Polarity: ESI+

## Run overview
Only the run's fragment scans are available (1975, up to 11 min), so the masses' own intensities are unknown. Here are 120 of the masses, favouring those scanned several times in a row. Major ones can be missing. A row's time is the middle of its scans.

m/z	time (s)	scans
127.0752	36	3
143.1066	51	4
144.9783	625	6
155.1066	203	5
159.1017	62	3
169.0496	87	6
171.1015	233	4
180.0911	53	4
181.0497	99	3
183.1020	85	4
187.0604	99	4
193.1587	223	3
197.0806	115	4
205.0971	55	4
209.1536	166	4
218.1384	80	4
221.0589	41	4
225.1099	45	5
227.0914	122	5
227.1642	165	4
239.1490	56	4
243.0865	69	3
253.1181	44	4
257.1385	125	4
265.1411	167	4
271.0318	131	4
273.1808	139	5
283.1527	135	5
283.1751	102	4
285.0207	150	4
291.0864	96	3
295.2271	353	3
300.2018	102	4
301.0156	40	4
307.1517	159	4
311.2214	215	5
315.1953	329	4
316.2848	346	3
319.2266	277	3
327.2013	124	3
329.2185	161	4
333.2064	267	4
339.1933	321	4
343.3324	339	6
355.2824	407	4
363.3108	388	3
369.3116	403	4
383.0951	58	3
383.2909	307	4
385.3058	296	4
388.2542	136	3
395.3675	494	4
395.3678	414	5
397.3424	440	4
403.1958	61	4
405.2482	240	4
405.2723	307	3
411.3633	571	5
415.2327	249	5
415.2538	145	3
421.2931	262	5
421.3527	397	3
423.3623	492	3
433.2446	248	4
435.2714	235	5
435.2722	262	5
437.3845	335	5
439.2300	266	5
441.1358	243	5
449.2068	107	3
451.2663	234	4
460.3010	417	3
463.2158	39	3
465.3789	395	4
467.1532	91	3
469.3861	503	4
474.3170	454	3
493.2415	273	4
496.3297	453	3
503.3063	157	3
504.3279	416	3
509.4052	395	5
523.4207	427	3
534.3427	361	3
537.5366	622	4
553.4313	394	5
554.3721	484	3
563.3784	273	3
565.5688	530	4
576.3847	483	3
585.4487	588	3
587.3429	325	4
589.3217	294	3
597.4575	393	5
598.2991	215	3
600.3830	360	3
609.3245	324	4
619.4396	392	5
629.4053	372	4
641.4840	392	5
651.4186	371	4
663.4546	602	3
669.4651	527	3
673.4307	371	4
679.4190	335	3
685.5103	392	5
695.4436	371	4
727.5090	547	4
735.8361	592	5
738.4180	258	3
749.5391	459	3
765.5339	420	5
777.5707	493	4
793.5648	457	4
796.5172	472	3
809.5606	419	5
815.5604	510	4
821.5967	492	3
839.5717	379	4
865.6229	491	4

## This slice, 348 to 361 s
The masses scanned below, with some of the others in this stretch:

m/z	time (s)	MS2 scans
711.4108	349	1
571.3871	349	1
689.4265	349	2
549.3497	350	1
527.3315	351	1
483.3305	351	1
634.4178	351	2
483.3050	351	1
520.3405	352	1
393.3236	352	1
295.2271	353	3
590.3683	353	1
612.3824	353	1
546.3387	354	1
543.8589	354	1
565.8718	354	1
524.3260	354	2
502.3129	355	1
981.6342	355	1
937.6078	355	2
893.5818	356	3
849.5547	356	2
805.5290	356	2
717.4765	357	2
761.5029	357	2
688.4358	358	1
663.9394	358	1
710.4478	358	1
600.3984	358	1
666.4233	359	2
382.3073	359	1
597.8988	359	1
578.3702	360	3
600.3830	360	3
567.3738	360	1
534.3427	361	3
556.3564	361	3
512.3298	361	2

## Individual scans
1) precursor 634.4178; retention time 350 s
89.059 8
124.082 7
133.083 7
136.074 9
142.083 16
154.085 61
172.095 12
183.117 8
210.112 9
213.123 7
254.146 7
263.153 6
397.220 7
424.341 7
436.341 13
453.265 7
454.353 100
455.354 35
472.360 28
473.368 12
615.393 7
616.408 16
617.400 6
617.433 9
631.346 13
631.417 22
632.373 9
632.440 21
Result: Best formula C31H52FN9O4 as [M+H]+; not identified further.
Peaks: 616.408: C31H51FN9O3+ loss of H2O; 263.153: C18H19N2+; 213.123: C10H17N2O3+; 210.112: C11H16NO3+

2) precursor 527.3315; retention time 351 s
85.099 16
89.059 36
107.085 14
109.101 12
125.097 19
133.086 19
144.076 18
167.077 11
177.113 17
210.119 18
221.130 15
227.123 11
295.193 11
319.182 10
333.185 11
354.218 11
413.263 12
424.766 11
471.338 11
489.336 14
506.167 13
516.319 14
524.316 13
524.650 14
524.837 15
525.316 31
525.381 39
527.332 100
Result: Low-mass fragments fit 144.076 C5H10N3O2+, 133.086 C6H13O3+, 109.101 C8H13+, 107.085 C8H11+, 89.059 C4H9O2+. Commonly read as 133.086 (polyethylene glycol unit), 89.059 (polyethylene glycol unit), though other structures fit.

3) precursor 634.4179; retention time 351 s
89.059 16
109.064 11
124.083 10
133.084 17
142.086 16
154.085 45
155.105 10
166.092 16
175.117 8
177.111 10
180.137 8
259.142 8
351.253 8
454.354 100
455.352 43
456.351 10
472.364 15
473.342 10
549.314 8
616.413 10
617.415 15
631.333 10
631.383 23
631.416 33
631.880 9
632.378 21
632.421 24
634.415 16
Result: Losses from the precursor: C6H10O5 to 472.364, C6H12O6 to 454.354. Low-mass fragments fit 142.086 C7H12NO2+, 89.059 C4H9O2+. Commonly read as 89.059 (polyethylene glycol unit), though other structures fit.

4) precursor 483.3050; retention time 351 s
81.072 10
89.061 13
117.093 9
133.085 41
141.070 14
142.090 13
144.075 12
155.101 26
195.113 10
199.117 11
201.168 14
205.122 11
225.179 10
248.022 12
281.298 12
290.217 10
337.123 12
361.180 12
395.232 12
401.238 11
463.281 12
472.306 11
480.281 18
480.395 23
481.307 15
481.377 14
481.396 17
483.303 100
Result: Low-mass fragments fit 141.070 C11H9+.

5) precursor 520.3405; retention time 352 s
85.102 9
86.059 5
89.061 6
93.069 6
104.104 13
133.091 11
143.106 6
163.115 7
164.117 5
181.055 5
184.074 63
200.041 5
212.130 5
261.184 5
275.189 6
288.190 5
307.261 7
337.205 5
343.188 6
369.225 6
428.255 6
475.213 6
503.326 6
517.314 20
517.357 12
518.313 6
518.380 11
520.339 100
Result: A weak lead: LPC 18:2, C26H50NO7P, [M+H]+.

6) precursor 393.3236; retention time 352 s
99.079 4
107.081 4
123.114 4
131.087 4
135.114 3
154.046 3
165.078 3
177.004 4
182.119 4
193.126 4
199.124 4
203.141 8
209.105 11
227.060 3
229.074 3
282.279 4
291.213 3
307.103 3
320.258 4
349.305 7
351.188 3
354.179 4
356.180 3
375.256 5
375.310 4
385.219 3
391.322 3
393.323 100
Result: Low-mass fragments fit 107.081 C3H11N2O2+.

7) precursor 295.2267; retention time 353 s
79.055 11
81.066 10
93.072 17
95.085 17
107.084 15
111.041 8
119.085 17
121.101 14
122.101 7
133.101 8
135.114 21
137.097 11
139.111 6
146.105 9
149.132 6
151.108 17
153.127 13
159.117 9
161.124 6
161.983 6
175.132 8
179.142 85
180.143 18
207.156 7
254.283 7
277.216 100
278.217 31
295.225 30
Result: Likely formula C18H30O3 ([M+H]+, ion C18H31O3+).
Peaks: 295.225: C18H31O3+ (precursor); 277.216: C18H29O2+ loss of H2O; 179.142: C12H19O+; 175.132: C9H19O3+; 159.117: C12H15+; 153.127: C10H17O+; 149.132: C11H17+; 139.111: C9H15O+; 137.097: C9H13O+; 133.101: C10H13+; 121.101: C9H13+; 119.085: C9H11+; 95.085: C7H11+

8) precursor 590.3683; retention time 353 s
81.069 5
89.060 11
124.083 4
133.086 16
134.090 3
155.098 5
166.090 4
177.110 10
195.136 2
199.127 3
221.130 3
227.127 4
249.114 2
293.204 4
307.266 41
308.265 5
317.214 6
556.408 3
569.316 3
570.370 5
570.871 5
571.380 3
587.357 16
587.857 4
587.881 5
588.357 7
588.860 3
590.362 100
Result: Low-mass fragments fit 133.086 C6H13O3+, 89.060 C4H9O2+, 81.069 C6H9+. Commonly read as 133.086 (polyethylene glycol unit), 89.060 (polyethylene glycol unit), though other structures fit.

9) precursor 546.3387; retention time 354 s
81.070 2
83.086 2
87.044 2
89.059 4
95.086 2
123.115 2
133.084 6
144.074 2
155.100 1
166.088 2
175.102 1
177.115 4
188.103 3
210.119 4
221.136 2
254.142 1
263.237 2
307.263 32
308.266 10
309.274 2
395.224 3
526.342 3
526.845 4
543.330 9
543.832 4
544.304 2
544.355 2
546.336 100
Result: Low-mass fragments fit 95.086 C7H11+, 89.059 C4H9O2+, 87.044 C4H7O2+, 83.086 C6H11+, 81.070 C6H9+.

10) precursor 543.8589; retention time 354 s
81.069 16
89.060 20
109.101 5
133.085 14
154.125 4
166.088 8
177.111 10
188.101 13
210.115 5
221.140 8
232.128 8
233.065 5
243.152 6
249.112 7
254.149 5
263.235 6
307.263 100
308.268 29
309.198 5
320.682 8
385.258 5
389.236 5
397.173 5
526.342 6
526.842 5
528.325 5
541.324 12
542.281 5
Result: Low-mass fragments fit 89.060 C4H9O2+, 81.069 C6H9+. Commonly read as 89.060 (polyethylene glycol unit), though other structures fit.

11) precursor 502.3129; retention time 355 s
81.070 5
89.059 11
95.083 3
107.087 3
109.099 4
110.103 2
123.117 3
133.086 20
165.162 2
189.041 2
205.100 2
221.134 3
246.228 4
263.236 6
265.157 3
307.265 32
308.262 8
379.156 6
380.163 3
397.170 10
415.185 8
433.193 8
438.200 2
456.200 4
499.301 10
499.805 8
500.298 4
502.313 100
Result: Ion formula probably C27H45NNaO6+. This scan alone may not settle the call.

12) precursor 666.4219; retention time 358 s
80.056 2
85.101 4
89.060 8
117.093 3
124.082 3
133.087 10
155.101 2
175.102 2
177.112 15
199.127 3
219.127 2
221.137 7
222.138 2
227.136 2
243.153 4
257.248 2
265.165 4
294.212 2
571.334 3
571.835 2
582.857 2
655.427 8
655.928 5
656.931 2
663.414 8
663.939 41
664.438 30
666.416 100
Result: Low-mass fragments fit 89.060 C4H9O2+, 85.101 C6H13+. Commonly read as 89.060 (polyethylene glycol unit), though other structures fit.

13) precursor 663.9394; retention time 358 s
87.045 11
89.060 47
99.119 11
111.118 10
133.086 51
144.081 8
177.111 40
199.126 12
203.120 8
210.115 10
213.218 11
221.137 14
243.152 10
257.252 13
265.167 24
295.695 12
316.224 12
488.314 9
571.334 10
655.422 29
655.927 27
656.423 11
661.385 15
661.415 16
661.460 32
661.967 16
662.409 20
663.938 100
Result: Low-mass fragments fit 133.086 C6H13O3+, 89.060 C4H9O2+. Commonly read as 133.086 (polyethylene glycol unit), 89.060 (polyethylene glycol unit), though other structures fit.

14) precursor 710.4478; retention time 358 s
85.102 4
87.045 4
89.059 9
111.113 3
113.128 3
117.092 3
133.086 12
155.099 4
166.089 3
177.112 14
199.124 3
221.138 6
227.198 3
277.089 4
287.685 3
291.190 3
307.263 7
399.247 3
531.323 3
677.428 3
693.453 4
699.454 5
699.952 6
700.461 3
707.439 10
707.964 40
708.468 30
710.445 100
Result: Low-mass fragments fit 133.086 C6H13O3+, 89.059 C4H9O2+, 87.045 C4H7O2+, 85.102 C6H13+. Commonly read as 133.086 (polyethylene glycol unit), 89.059 (polyethylene glycol unit), though other structures fit.

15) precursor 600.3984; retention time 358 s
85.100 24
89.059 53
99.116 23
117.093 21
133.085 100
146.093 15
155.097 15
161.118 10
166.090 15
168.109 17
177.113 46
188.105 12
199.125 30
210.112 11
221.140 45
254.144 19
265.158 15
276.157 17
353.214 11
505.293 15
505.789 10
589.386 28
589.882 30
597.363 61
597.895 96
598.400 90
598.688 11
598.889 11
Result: Low-mass fragments fit 161.118 C8H17O3+, 89.059 C4H9O2+, 85.100 C6H13+. Commonly read as 89.059 (polyethylene glycol unit), though other structures fit.

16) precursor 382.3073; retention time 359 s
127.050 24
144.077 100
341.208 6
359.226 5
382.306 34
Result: Ion formula probably C21H40N3O3+. This scan alone may not settle the call.
Peaks: 382.306: C21H40N3O3+ (precursor); 144.077: C5H10N3O2+; 127.050: C5H7N2O2+

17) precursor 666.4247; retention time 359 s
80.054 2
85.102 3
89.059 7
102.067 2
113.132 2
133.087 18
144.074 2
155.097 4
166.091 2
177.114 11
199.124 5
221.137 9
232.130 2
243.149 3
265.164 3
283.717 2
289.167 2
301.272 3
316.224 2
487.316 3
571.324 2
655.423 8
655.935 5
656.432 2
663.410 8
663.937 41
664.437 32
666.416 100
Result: Low-mass fragments fit 113.132 C8H17+, 85.102 C6H13+.

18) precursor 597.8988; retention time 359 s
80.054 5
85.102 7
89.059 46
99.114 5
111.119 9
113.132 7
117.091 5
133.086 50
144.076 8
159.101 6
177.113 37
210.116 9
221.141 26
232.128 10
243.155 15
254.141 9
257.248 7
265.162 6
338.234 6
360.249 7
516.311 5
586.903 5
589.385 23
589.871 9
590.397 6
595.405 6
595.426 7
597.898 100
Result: Low-mass fragments fit 159.101 C8H15O3+, 144.076 C5H10N3O2+, 133.086 C6H13O3+, 117.091 C6H13O2+, 113.132 C8H17+, 89.059 C4H9O2+. Commonly read as 133.086 (polyethylene glycol unit), 89.059 (polyethylene glycol unit), though other structures fit.

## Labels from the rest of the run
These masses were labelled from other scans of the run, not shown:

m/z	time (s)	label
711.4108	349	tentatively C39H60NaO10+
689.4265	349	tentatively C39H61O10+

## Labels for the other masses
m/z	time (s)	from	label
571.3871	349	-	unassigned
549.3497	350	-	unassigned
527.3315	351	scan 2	unassigned
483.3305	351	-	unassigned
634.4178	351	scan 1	probably C31H52FN9O4 [M+H]+
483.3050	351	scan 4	unassigned
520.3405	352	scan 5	tentatively LPC 18:2, C26H50NO7P [M+H]+
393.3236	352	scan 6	unassigned
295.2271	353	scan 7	probably C18H30O3 [M+H]+
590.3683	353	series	likely an ethoxylated polymer, one of a series 44.026 Da apart in neutral mass
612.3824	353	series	likely an ethoxylated polymer, one of a series 44.026 Da apart in neutral mass
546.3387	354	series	likely an ethoxylated polymer, one of a series 44.026 Da apart in neutral mass
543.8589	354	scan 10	unassigned
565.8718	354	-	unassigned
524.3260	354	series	likely an ethoxylated polymer, one of a series 44.026 Da apart in neutral mass
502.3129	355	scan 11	tentatively C27H45NNaO6+, in a PEG-type series, so probably a contaminant
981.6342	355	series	likely an ethoxylated polymer, one of a series 44.026 Da apart in neutral mass
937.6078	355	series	likely an ethoxylated polymer, one of a series 44.026 Da apart in neutral mass
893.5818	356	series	likely an ethoxylated polymer, one of a series 44.026 Da apart in neutral mass
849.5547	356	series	likely an ethoxylated polymer, one of a series 44.026 Da apart in neutral mass
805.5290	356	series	likely an ethoxylated polymer, one of a series 44.026 Da apart in neutral mass
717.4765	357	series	likely an ethoxylated polymer, one of a series 44.026 Da apart in neutral mass
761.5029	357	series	likely an ethoxylated polymer, one of a series 44.026 Da apart in neutral mass
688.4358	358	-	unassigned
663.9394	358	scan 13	unassigned
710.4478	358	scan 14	unassigned
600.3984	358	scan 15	unassigned
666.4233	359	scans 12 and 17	unassigned
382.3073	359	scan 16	tentatively C21H40N3O3+
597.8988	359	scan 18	unassigned
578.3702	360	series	likely an ethoxylated polymer, one of a series 44.026 Da apart in neutral mass
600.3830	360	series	likely an ethoxylated polymer, one of a series 44.026 Da apart in neutral mass
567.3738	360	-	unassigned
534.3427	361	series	likely an ethoxylated polymer, one of a series 44.026 Da apart in neutral mass
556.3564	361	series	likely an ethoxylated polymer, one of a series 44.026 Da apart in neutral mass
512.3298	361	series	likely an ethoxylated polymer, one of a series 44.026 Da apart in neutral mass